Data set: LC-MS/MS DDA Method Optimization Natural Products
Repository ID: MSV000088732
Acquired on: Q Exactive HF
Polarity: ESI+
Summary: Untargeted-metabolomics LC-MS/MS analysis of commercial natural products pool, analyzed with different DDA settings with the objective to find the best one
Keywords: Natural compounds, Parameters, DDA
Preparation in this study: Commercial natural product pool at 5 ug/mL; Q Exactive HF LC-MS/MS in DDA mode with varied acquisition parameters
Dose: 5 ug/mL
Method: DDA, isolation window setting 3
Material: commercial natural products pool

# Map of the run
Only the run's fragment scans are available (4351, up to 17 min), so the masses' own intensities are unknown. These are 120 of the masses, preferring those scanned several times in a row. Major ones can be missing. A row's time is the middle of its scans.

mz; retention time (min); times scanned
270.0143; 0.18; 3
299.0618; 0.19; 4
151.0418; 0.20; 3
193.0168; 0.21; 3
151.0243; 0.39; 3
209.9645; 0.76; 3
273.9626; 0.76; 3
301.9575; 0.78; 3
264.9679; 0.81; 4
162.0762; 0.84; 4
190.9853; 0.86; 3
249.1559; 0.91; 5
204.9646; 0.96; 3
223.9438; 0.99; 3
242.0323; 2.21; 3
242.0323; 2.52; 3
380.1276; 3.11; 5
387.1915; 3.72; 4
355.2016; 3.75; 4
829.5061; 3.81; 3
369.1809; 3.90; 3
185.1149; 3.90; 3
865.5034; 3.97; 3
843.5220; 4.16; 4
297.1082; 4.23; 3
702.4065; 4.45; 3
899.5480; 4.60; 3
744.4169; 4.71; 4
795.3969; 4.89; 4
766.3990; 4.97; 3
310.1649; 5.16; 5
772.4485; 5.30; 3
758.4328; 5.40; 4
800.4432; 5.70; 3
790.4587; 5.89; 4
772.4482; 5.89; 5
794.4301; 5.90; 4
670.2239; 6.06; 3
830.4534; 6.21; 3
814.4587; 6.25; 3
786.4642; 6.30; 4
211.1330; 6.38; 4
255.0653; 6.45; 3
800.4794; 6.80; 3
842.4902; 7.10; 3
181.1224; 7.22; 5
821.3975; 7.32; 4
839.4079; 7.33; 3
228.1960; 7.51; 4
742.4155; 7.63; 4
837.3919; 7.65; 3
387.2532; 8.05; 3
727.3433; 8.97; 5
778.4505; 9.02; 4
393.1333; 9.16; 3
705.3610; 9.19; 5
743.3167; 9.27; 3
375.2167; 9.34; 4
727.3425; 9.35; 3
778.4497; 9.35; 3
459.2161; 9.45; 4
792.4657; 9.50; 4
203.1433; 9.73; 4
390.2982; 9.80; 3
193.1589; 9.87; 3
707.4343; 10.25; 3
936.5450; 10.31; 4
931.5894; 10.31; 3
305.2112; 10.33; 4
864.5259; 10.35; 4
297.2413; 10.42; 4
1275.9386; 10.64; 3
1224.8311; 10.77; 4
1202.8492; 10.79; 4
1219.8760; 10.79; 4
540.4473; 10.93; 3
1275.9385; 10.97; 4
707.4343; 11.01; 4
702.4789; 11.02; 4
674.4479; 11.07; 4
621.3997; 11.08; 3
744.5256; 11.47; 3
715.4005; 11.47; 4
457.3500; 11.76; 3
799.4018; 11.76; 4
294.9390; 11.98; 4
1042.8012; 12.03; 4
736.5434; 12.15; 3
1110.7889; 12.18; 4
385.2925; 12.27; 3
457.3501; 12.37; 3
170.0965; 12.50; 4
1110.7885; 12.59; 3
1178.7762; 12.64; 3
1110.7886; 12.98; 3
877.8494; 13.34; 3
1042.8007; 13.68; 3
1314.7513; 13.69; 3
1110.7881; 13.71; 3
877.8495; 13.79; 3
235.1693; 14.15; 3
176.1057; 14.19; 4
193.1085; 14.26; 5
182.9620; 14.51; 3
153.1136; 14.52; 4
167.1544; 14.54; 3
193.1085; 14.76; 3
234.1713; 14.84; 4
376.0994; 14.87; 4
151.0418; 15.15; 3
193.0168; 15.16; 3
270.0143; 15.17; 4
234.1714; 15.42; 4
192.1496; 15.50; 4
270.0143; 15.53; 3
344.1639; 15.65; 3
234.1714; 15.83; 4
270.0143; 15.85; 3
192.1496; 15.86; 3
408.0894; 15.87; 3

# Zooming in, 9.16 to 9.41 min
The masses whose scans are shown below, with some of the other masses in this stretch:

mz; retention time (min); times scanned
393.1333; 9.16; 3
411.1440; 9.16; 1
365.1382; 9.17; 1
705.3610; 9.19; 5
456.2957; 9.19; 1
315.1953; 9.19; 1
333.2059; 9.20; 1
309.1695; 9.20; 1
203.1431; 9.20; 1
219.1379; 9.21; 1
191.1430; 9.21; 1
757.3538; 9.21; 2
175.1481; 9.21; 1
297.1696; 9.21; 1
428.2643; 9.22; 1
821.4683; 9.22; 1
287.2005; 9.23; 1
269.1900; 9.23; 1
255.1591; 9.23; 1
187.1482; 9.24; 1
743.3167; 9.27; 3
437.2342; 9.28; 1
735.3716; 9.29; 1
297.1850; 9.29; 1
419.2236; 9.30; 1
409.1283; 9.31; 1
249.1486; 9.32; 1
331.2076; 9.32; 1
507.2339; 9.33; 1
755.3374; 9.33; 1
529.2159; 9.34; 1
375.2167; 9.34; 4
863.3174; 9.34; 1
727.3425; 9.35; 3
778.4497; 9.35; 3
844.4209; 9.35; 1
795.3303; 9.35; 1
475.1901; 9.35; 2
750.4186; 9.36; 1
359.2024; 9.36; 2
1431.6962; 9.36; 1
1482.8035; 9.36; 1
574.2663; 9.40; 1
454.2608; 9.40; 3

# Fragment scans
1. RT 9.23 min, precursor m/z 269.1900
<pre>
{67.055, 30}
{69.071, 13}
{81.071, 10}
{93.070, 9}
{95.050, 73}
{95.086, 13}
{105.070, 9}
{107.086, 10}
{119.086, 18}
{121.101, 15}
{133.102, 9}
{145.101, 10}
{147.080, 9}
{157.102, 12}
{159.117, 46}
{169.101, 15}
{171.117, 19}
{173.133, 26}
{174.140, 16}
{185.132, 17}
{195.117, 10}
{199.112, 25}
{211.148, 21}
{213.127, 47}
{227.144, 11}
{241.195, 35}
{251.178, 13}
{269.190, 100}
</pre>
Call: The ion is C19H25O+. (p = 1.00).
Peak formulas, by exact mass:
- 67.055 C5H7+
- 69.071 C5H9+
- 81.071 C6H9+ loss of C13H16O
- 93.070 C7H9+ loss of C12H16O
- 95.050 C6H7O+ loss of C13H18
- 95.086 C7H11+ loss of C12H14O
- 105.070 C8H9+ loss of C11H16O
- 107.086 C8H11+ loss of C11H14O
- 119.086 C9H11+ loss of C10H14O
- 121.101 C9H13+ loss of C10H12O
- 133.102 C10H13+ loss of C9H12O
- 145.101 C11H13+ loss of C8H12O
- 147.080 C10H11O+ loss of C9H14
- 157.102 C12H13+ loss of C7H12O
- 159.117 C12H15+ loss of C7H10O
- 169.101 C13H13+ loss of C6H12O
- 171.117 C13H15+ loss of C6H10O
- 173.133 C13H17+ loss of C6H8O
- 174.140 C13H18+•
- 185.132 C14H17+ loss of C5H8O
- 195.117 C15H15+ loss of C4H10O
- 199.112 C14H15O+ loss of C5H10
- 211.148 C16H19+ loss of C3H6O
- 213.127 C15H17O+ loss of C4H8
- 227.144 C16H19O+ loss of C3H6
- 241.195 C18H25+ loss of CO
- 269.190 C19H25O+ precursor

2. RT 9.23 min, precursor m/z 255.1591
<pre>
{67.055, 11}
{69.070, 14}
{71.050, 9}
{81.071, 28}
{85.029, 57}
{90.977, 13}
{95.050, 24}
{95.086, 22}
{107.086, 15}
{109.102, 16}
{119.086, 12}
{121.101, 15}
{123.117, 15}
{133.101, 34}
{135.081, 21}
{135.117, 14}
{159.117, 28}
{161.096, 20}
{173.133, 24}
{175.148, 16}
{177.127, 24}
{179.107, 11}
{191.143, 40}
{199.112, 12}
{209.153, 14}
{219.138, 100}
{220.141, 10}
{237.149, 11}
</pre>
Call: Likely formula C14H22O4 ([M+H]+, ion C14H23O4+). (p = 0.86).
Peak formulas, by exact mass:
- 67.055 C5H7+ loss of C9H16O4
- 69.070 C5H9+ loss of C9H14O4
- 71.050 C4H7O+ loss of C10H16O3
- 81.071 C6H9+ loss of C8H14O4
- 85.029 C4H5O2+ loss of C10H18O2
- 95.050 C6H7O+ loss of C8H16O3
- 95.086 C7H11+ loss of C7H12O4
- 107.086 C8H11+ loss of C6H12O4
- 109.102 C8H13+ loss of C6H10O4
- 119.086 C9H11+ loss of C5H12O4
- 121.101 C9H13+ loss of C5H10O4
- 123.117 C9H15+ loss of C5H8O4
- 133.101 C10H13+ loss of C4H10O4
- 135.081 C9H11O+ loss of C5H12O3
- 135.117 C10H15+ loss of C4H8O4
- 159.117 C12H15+
- 161.096 C11H13O+
- 173.133 C13H17+
- 175.148 C13H19+ loss of CH4O4
- 177.127 C12H17O+ loss of C2H6O3
- 179.107 C11H15O2+ loss of C3H8O2
- 191.143 C13H19O+ loss of CH2O2 + H2O
- 209.153 C13H21O2+ loss of CH2O2
- 219.138 C14H19O2+ loss of 2 H2O
- 237.149 C14H21O3+ loss of H2O

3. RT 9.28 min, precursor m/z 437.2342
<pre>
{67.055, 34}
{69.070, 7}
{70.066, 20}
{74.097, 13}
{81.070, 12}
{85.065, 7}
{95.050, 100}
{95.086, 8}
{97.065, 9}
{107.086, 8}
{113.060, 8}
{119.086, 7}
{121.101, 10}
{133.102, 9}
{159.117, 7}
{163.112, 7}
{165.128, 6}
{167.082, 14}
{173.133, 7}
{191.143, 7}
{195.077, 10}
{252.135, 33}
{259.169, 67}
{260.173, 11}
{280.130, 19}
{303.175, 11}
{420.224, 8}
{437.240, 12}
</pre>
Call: Fragments with one fitting formula: 173.133 C13H17+, 167.082 C8H11N2O2+, 165.128 C11H17O+, 163.112 C11H15O+, 159.117 C12H15+, 133.102 C10H13+, 121.101 C9H13+, 119.086 C9H11+, 113.060 C6H9O2+, 107.086 C8H11+, 97.065 C6H9O+, 95.086 C7H11+, 95.050 C6H7O+, 85.065 C5H9O+, 81.070 C6H9+, 74.097 C4H12N+, 69.070 C5H9+. No confident formula. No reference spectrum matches.

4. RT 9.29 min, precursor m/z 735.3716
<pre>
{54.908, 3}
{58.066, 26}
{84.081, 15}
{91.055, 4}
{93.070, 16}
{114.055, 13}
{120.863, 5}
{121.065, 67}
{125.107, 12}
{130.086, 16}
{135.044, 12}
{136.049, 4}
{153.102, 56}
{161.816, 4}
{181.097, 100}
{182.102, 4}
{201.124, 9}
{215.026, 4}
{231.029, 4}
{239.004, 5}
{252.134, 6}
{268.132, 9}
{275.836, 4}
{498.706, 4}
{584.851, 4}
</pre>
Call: Likely formula C38H50N6O9 ([M+H]+, ion C38H51N6O9+). (p = 0.93). Class: Peptidomimetics.
Peak formulas, by exact mass:
- 58.066 C3H8N+
- 84.081 C5H10N+
- 91.055 C7H7+
- 93.070 C7H9+
- 114.055 C5H8NO2+
- 121.065 C8H9O+
- 125.107 C7H13N2+
- 130.086 C6H12NO2+
- 135.044 C8H7O2+
- 153.102 C8H13N2O+
- 181.097 C9H13N2O2+
- 201.124 C9H17N2O3+
- 231.029 C12H7O5+

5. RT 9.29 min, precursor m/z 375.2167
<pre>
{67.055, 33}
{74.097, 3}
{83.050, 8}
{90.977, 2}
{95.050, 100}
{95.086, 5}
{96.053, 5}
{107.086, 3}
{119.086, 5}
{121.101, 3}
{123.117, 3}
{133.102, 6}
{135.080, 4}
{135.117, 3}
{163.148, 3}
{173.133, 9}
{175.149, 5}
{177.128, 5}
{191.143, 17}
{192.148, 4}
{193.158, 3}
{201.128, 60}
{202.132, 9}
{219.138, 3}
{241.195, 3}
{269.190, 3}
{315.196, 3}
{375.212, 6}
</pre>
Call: Likely Forskolin, C=CC1(C)CC(=O)C2(O)C(C)(O1)C(OC(C)=O)C(O)C1C(C)(C)CCC(O)C12C or a close isomer (C22H34O7, [M+H-2H2O]+). (p = 0.72). Class: Prenol lipids.
Ranked candidates:
- Forskolin, C=CC1(C)CC(=O)C2(O)C(C)(O1)C(OC(C)=O)C(O)C1C(C)(C)CCC(O)C12C as [M+H-2H2O]+ 38%
- C=CC1(C)CC(=O)C2(O)C(C)(O1)C(OC(C)=O)C=C1C(C)(C)CCC(O)C12C as [M+H-H2O]+ 14%
- Isoforskolin, C=CC1(C)CC(=O)C2(O)C(C)(O1)C(O)C(OC(C)=O)C1C(C)(C)CCC(O)C12C as [M+H-2H2O]+ 11%
- not listed 37%
Peak formulas, by exact mass:
- 67.055 C5H7+
- 83.050 C5H7O+
- 95.050 C6H7O+
- 95.086 C7H11+
- 119.086 C9H11+
- 133.102 C10H13+
- 173.133 C13H17+
- 175.149 C13H19+
- 177.128 C12H17O+ loss of C10H14O4
- 191.143 C13H19O+ loss of C9H12O4
- 201.128 C14H17O+ loss of C8H14O4

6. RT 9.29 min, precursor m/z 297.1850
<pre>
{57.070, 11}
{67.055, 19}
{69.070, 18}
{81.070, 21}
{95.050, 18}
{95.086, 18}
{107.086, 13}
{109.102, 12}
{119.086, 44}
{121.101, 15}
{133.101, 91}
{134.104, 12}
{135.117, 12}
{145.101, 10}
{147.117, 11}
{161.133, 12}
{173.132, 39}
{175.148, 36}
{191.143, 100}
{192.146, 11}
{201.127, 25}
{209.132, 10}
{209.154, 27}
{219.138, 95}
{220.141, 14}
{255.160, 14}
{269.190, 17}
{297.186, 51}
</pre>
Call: The ion is C20H25O2+. (p = 1.00).
Peak formulas, by exact mass:
- 57.070 C4H9+
- 67.055 C5H7+
- 69.070 C5H9+
- 81.070 C6H9+
- 95.050 C6H7O+
- 95.086 C7H11+
- 107.086 C8H11+ loss of C12H14O2
- 109.102 C8H13+ loss of C12H12O2
- 119.086 C9H11+ loss of C11H14O2
- 121.101 C9H13+ loss of C11H12O2
- 133.101 C10H13+ loss of C10H12O2
- 135.117 C10H15+ loss of C10H10O2
- 145.101 C11H13+ loss of C9H12O2
- 147.117 C11H15+ loss of C9H10O2
- 161.133 C12H17+ loss of C8H8O2
- 173.132 C13H17+ loss of C7H8O2
- 175.148 C13H19+ loss of C7H6O2
- 191.143 C13H19O+ loss of C7H6O
- 201.127 C14H17O+ loss of C6H8O
- 209.132 C16H17+ loss of C4H8O2
- 209.154 C13H21O2+ loss of C7H4
- 219.138 C14H19O2+ loss of C6H6
- 269.190 C19H25O+ loss of CO
- 297.186 C20H25O2+ precursor

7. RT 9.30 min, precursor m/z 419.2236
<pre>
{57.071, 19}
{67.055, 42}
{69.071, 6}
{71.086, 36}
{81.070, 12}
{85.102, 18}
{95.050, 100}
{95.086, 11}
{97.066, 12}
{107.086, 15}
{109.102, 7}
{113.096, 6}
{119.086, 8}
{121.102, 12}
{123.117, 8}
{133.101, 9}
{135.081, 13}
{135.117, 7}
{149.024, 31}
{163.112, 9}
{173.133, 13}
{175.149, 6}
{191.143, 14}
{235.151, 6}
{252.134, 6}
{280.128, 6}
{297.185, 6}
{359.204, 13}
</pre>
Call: Losses from the precursor: C2H4O2 to 359.204. Fragments with one fitting formula: 173.133 C13H17+, 163.112 C11H15O+, 135.117 C10H15+, 135.081 C9H11O+, 133.101 C10H13+, 123.117 C9H15+, 121.102 C9H13+, 119.086 C9H11+, 113.096 C7H13O+, 109.102 C8H13+, 107.086 C8H11+, 95.086 C7H11+, 95.050 C6H7O+, 85.102 C6H13+, 81.070 C6H9+. No confident formula. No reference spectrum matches.

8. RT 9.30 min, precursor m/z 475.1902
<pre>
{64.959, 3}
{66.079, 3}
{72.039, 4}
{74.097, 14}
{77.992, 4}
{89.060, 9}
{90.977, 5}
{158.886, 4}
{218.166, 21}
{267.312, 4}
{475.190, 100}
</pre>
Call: Fragments with one fitting formula: 89.060 C4H9O2+, 74.097 C4H12N+. Often a marker: 89.060 (polyethylene glycol unit); isomers are possible. No confident formula. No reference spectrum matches.

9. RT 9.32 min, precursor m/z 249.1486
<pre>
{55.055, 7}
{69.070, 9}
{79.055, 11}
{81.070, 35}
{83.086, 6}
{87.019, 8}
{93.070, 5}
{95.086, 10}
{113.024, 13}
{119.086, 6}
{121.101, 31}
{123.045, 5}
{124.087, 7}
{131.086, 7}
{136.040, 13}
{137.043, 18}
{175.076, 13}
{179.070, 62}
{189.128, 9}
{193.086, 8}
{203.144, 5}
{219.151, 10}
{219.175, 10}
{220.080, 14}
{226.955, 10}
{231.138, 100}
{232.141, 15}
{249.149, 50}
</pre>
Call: Likely formula C15H20O3 ([M+H]+, ion C15H21O3+). (p = 0.71).
Peak formulas, by exact mass:
- 55.055 C4H7+ loss of C11H14O3
- 69.070 C5H9+ loss of C10H12O3
- 79.055 C6H7+ loss of C9H14O3
- 81.070 C6H9+ loss of C9H12O3
- 83.086 C6H11+ loss of C9H10O3
- 93.070 C7H9+ loss of C8H12O3
- 95.086 C7H11+ loss of C8H10O3
- 113.024 C5H5O3+ loss of C10H16
- 119.086 C9H11+ loss of C6H10O3
- 121.101 C9H13+ loss of C6H8O3
- 123.045 C7H7O2+ loss of C8H14O
- 131.086 C10H11+ loss of C5H10O3
- 175.076 C11H11O2+ loss of C4H10O
- 179.070 C10H11O3+ loss of C5H10
- 189.128 C13H17O+ loss of C2H4O2
- 193.086 C11H13O3+ loss of C4H8
- 203.144 C14H19O+ loss of CH2O2
- 231.138 C15H19O2+ loss of H2O
- 249.149 C15H21O3+ precursor

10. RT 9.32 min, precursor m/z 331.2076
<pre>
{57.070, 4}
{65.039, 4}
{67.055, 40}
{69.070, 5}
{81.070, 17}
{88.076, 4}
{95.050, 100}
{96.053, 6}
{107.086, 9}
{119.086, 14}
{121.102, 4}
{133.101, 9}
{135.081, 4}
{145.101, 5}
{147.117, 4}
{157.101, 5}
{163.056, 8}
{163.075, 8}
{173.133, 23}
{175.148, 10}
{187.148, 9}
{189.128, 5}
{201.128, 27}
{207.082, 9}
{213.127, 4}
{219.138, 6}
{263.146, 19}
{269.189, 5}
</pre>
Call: Losses from the precursor: C5H8 to 263.146. Fragments with one fitting formula: 173.133 C13H17+, 133.101 C10H13+, 119.086 C9H11+, 107.086 C8H11+, 95.050 C6H7O+, 81.070 C6H9+, 69.070 C5H9+. No confident formula. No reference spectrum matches.

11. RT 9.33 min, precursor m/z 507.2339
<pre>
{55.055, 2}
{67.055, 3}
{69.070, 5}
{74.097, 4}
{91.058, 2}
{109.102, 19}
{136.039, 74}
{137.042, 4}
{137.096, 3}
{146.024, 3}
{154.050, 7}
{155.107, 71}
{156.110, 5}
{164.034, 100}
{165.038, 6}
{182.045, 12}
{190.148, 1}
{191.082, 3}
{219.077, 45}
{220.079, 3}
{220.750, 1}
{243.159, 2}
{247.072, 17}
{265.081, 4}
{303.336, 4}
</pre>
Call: Likely formula C25H34N2O9 ([M+H]+, ion C25H35N2O9+). (p = 0.98). Class: Benzene and substituted derivatives.
Ranked candidates for C25H34N2O9 [M+H]+:
- Antimycin A4a, CCCCC1C(=O)OC(C)C(NC(=O)c2cccc(NC=O)c2O)C(=O)OC(C)C1OC(=O)C(C)C 13%
- Antimycin A4, CCCCC1C(=O)OC(C)C(NC(=O)c2cccc(NC=O)c2O)C(=O)OC(C)C1OC(=O)CCC 11%
- not listed 76%
Peak formulas, by exact mass:
- 69.070 C5H9+
- 74.097 C4H12N+
- 109.102 C8H13+
- 136.039 C7H6NO2+
- 154.050 C7H8NO3+
- 155.107 C9H15O2+
- 164.034 C8H6NO3+
- 182.045 C8H8NO4+
- 219.077 C11H11N2O3+
- 247.072 C12H11N2O4+

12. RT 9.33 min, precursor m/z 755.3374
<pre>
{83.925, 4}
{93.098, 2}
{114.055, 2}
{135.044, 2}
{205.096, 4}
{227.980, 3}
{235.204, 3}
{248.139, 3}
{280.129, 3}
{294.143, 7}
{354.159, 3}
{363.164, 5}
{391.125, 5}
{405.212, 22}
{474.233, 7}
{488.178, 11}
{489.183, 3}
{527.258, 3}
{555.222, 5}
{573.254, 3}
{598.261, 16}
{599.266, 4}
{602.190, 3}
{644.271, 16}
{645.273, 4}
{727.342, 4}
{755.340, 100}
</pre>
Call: Likely formula C38H48N6O9 ([M+Na]+, ion C38H48N6NaO9+). (p = 0.71).
Peak formulas, by exact mass:
- 114.055 C5H8NO2+
- 135.044 C8H7O2+
- 205.096 C9H14N2NaO2+
- 235.204 C14H28NaO+
- 294.143 C12H21N3NaO4+
- 354.159 C21H21N3NaO+
- 391.125 C17H19N4O7+
- 474.233 C21H33N5NaO6+
- 488.178 C22H26N5O8+
- 573.254 C26H38N4NaO9+ loss of C12H10N2
- 598.261 C28H39N4NaO9+•
- 602.190 C30H28N5O9+
- 755.340 C38H48N6NaO9+ precursor

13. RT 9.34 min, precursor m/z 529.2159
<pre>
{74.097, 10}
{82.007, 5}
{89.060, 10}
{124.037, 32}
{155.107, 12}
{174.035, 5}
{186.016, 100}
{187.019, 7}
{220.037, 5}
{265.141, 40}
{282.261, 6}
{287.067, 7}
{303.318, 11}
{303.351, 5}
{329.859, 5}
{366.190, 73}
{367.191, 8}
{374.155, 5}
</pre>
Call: Appears at about the same time as scan 11, and the two masses fit one molecule, C25H34N2O9, as [M+H]+ there and [M+Na]+ here. [M+Na]+ of C25H34N2O9; a weak lead is Antimycin A4a, CCCCC1C(=O)OC(C)C(NC(=O)c2cccc(NC=O)c2O)C(=O)OC(C)C1OC(=O)C(C)C or something close to it. (p = 0.52).
Ranked candidates for C25H34N2O9 [M+Na]+:
- Antimycin A4a, CCCCC1C(=O)OC(C)C(NC(=O)c2cccc(NC=O)c2O)C(=O)OC(C)C1OC(=O)C(C)C 19%
- Antimycin A4, CCCCC1C(=O)OC(C)C(NC(=O)c2cccc(NC=O)c2O)C(=O)OC(C)C1OC(=O)CCC 18%
- CCCCC1C(=O)OC(C)C(NC(=O)c2cccc(NC=O)c2O)C(=O)OCC1OC(=O)CC(C)C 3%
- not listed 60%
Peak formulas, by exact mass:
- 74.097 C4H12N+
- 89.060 C4H9O2+
- 124.037 C4H7NNaO2+
- 155.107 C9H15O2+
- 186.016 C8H5NNaO3+
- 220.037 C12H7NNaO2+
- 265.141 C13H22NaO4+
- 287.067 C14H11N2O5+
- 366.190 C17H29NNaO6+ loss of C8H5NO3

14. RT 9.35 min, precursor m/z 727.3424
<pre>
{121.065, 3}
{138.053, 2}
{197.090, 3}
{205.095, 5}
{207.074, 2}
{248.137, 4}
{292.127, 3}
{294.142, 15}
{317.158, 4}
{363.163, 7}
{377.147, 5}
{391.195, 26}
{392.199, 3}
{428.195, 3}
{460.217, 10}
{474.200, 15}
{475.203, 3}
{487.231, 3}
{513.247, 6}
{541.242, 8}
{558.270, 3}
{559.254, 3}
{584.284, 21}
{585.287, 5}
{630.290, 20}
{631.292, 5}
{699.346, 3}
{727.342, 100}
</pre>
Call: [M+Na]+ of C37H48N6O8; a weak lead is Antibiotic A-54556B, CC=CC=CC=CC(=O)NC(Cc1ccccc1)C(=O)NC1COC(=O)C2CCCN2C(=O)C(C)NC(=O)C(C)N(C)C(=O)C2CCCN2C1=O or something close to it. (p = 0.62).
Peak formulas, by exact mass:
- 121.065 C8H9O+
- 138.053 C5H9NNaO2+
- 197.090 C7H14N2NaO3+
- 205.095 C9H14N2NaO2+
- 207.074 C8H12N2NaO3+
- 248.137 C11H19N3NaO2+
- 363.163 C12H23N6O7+
- 428.195 C24H27N3NaO3+
- 460.217 C20H31N5NaO6+
- 558.270 C29H37N5NaO5+ loss of C8H11NO3
- 584.284 C31H39N5NaO5+ loss of C6H9NO3
- 630.290 C32H41N5NaO7+ loss of C5H7NO
- 727.342 C37H48N6NaO8+ precursor

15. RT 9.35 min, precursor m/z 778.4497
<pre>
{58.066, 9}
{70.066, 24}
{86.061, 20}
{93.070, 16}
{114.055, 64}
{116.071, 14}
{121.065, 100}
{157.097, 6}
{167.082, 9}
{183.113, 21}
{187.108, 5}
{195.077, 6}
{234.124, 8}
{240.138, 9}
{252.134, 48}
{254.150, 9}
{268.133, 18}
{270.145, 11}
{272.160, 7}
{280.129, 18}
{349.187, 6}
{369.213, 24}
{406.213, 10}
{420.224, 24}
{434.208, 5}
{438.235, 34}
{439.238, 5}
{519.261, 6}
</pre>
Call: Fragments with one fitting formula: 167.082 C8H11N2O2+, 157.097 C7H13N2O2+, 121.065 C8H9O+, 116.071 C5H10NO2+, 114.055 C5H8NO2+, 93.070 C7H9+, 86.061 C4H8NO+. No confident formula. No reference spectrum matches.

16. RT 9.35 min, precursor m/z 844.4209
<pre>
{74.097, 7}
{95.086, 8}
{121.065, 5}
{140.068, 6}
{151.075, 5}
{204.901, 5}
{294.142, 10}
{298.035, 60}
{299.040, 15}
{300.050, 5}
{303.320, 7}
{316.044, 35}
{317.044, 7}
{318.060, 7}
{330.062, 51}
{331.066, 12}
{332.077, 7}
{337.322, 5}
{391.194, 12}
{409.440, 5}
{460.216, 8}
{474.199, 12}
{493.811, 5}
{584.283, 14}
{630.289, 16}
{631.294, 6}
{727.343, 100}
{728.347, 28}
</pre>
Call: Fragments with one fitting formula: 121.065 C8H9O+, 95.086 C7H11+. No confident formula. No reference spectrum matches.

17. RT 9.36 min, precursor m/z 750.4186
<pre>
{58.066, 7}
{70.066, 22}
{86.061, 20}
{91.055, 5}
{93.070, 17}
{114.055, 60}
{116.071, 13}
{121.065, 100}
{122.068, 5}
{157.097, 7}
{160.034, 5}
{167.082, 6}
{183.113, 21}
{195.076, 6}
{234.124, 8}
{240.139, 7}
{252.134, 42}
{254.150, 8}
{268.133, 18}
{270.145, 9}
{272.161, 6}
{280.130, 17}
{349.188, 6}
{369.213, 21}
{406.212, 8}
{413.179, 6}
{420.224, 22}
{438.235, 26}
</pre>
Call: Ion formula probably C39H56N7O8+. (p = 0.69).
Peak formulas, by exact mass:
- 58.066 C3H8N+
- 70.066 C4H8N+
- 86.061 C4H8NO+
- 91.055 C7H7+
- 93.070 C7H9+
- 114.055 C5H8NO2+
- 116.071 C5H10NO2+
- 121.065 C8H9O+
- 157.097 C7H13N2O2+
- 167.082 C8H11N2O2+
- 183.113 C9H15N2O2+
- 195.076 C9H11N2O3+
- 234.124 C12H16N3O2+
- 240.139 C16H18NO+
- 252.134 C12H18N3O3+
- 254.150 C12H20N3O3+
- 268.133 C15H16N4O+•
- 270.145 C12H20N3O4+
- 272.161 C12H22N3O4+
- 280.130 C13H18N3O4+
- 349.188 C17H25N4O4+
- 406.212 C24H28N3O3+
- 413.179 C16H25N6O7+
- 420.224 C20H30N5O5+
- 438.235 C20H32N5O6+

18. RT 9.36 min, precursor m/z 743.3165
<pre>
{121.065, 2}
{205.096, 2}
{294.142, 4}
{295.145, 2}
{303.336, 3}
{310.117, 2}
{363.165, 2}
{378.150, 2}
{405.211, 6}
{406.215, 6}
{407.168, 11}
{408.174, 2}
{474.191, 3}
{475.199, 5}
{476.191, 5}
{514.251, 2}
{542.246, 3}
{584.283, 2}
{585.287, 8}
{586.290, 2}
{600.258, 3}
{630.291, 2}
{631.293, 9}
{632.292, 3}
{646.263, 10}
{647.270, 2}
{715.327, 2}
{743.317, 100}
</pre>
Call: Appears at about the same time as scan 14, and together they fit one molecule, C37H48N6O8, as [M+Na]+ there and [M+K]+ here. That would make the ion C37H48KN6O8+.
Peak formulas, by exact mass:
- 121.065 C8H9O+
- 295.145 C18H19N2O2+
- 310.117 C12H21KN3O4+
- 363.165 C12H28KN4O6+
- 378.150 C26H20NO2+
- 406.215 C24H33KNO2+
- 407.168 C17H23N6O6+
- 475.199 C26H27N4O5+
- 476.191 C20H31KN5O6+
- 600.258 C31H39KN5O5+ loss of C6H9NO3
- 646.263 C32H41KN5O7+ loss of C5H7NO
- 743.317 C37H48KN6O8+ precursor

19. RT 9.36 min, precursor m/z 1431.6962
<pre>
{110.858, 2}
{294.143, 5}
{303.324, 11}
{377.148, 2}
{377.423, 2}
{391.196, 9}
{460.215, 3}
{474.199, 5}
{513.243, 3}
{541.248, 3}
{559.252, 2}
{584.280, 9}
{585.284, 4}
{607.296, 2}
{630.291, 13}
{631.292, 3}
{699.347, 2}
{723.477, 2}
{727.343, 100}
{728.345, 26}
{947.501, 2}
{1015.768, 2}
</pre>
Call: Comes out with scan 14, and the two masses fit one molecule, C37H48N6O8, as [M+Na]+ there and [2M+Na]+ here. That would make the ion C74H96N12NaO16+.

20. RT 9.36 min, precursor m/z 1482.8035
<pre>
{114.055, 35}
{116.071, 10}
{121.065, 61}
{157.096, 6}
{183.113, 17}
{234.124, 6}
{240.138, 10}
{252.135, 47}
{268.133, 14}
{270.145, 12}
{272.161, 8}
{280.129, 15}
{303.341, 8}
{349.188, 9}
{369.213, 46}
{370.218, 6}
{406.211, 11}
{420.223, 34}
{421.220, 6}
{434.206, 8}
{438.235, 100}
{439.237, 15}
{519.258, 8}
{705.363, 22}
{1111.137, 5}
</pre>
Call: Fragments with one fitting formula: 121.065 C8H9O+, 116.071 C5H10NO2+, 114.055 C5H8NO2+. No confident formula. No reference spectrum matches.

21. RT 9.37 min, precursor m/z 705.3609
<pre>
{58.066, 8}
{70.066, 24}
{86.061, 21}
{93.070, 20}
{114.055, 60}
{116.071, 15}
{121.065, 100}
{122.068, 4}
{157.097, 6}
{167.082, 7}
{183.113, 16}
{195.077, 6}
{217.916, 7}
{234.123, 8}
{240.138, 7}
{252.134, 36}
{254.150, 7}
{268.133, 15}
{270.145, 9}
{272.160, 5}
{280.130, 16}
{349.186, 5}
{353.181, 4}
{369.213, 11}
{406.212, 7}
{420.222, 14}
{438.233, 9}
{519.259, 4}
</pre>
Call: [M+H]+ of C37H48N6O8; a weak lead is Antibiotic A-54556B, CC=CC=CC=CC(=O)NC(Cc1ccccc1)C(=O)NC1COC(=O)C2CCCN2C(=O)C(C)NC(=O)C(C)N(C)C(=O)C2CCCN2C1=O or something close to it. (p = 0.70). Class: Peptidomimetics.
Peak formulas, by exact mass:
- 58.066 C3H8N+
- 70.066 C4H8N+
- 86.061 C4H8NO+
- 93.070 C7H9+
- 114.055 C5H8NO2+
- 116.071 C5H10NO2+
- 121.065 C8H9O+
- 157.097 C7H13N2O2+
- 167.082 C8H11N2O2+
- 183.113 C9H15N2O2+
- 195.077 C9H11N2O3+
- 234.123 C12H16N3O2+
- 240.138 C16H18NO+
- 252.134 C12H18N3O3+
- 254.150 C12H20N3O3+
- 268.133 C17H18NO2+
- 270.145 C12H20N3O4+
- 272.160 C12H22N3O4+
- 280.130 C13H18N3O4+
- 349.186 C16H29O8+
- 420.222 C17H32N4O8+•

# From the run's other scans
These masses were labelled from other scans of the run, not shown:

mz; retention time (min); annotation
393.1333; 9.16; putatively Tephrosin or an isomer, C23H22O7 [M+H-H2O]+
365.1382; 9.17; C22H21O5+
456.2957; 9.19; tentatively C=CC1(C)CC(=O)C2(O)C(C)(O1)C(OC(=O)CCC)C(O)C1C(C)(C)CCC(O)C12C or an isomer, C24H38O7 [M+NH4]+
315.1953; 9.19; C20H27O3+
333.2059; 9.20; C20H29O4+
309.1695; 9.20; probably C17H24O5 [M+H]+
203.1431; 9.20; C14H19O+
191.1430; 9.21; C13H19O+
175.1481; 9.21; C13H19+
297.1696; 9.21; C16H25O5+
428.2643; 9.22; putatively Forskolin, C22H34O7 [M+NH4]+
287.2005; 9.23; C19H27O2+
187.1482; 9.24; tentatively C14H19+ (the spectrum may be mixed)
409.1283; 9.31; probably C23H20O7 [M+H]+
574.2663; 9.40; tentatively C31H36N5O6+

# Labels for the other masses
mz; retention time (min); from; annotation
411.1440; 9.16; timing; probably [M+H]+ of the molecule that gives 393.1333 (putatively Tephrosin or an isomer)
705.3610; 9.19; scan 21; tentatively Antibiotic A-54556B or an isomer, C37H48N6O8 [M+H]+
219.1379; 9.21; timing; probably [M+H-2H2O]+ of the molecule that gives 255.1591 (C14H22O4)
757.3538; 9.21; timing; probably [M+Na]+ of the molecule that gives 735.3716 (C38H50N6O9)
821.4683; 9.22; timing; probably [2M+H]+ of the molecule that gives 428.2643 (putatively Forskolin)
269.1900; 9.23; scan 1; C19H25O+
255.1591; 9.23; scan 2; probably C14H22O4 [M+H]+
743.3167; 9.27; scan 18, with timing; probably [M+K]+ of the molecule that gives 705.3610 (tentatively Antibiotic A-54556B or an isomer)
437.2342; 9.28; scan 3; no label
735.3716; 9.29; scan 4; probably C38H50N6O9 [M+H]+
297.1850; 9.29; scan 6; C20H25O2+
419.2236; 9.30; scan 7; no label
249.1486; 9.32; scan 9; probably C15H20O3 [M+H]+
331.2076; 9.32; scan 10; no label
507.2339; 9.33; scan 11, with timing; probably [M+H]+ of the molecule that gives 529.2159 (tentatively Antimycin A4a or an isomer)
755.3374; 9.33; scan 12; probably C38H48N6O9 [M+Na]+
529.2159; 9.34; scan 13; tentatively Antimycin A4a or an isomer, C25H34N2O9 [M+Na]+
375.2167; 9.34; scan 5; likely Forskolin or an isomer, C22H34O7 [M+H-2H2O]+
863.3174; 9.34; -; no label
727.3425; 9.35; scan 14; tentatively Antibiotic A-54556B or an isomer, C37H48N6O8 [M+Na]+
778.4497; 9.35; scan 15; no label
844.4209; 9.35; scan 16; no label
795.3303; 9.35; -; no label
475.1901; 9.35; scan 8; no label
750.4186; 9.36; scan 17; tentatively C39H56N7O8+
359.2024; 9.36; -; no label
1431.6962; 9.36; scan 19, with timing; probably [2M+Na]+ of the molecule that gives 727.3425 (tentatively Antibiotic A-54556B or an isomer)
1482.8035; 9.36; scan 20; no label
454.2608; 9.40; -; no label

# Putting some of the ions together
- At 9.16 min, 2 masses probably come from one molecule, putatively Tephrosin or an isomer (C23H22O7): 393.1333 [M+H-H2O]+ and 411.1440 [M+H]+.
- At 9.19 min, 2 masses probably come from one molecule, tentatively Antibiotic A-54556B or an isomer (C37H48N6O8): 705.3610 [M+H]+ and 743.3167 [M+K]+.
- At 9.22 min, 2 masses probably come from one molecule, putatively Forskolin (C22H34O7): 428.2643 [M+NH4]+ and 821.4683 [2M+H]+.
- At 9.23 min, 2 masses probably come from one molecule, C14H22O4: 255.1591 [M+H]+ and 219.1379 [M+H-2H2O]+.
- At 9.29 min, 2 masses probably come from one molecule, C38H50N6O9: 735.3716 [M+H]+ and 757.3538 [M+Na]+.
- At 9.34 min, 2 masses probably come from one molecule, tentatively Antimycin A4a or an isomer (C25H34N2O9): 529.2159 [M+Na]+ and 507.2339 [M+H]+.
- At 9.35 min, 2 masses probably come from one molecule, tentatively Antibiotic A-54556B or an isomer (C37H48N6O8): 727.3425 [M+Na]+ and 1431.6962 [2M+Na]+.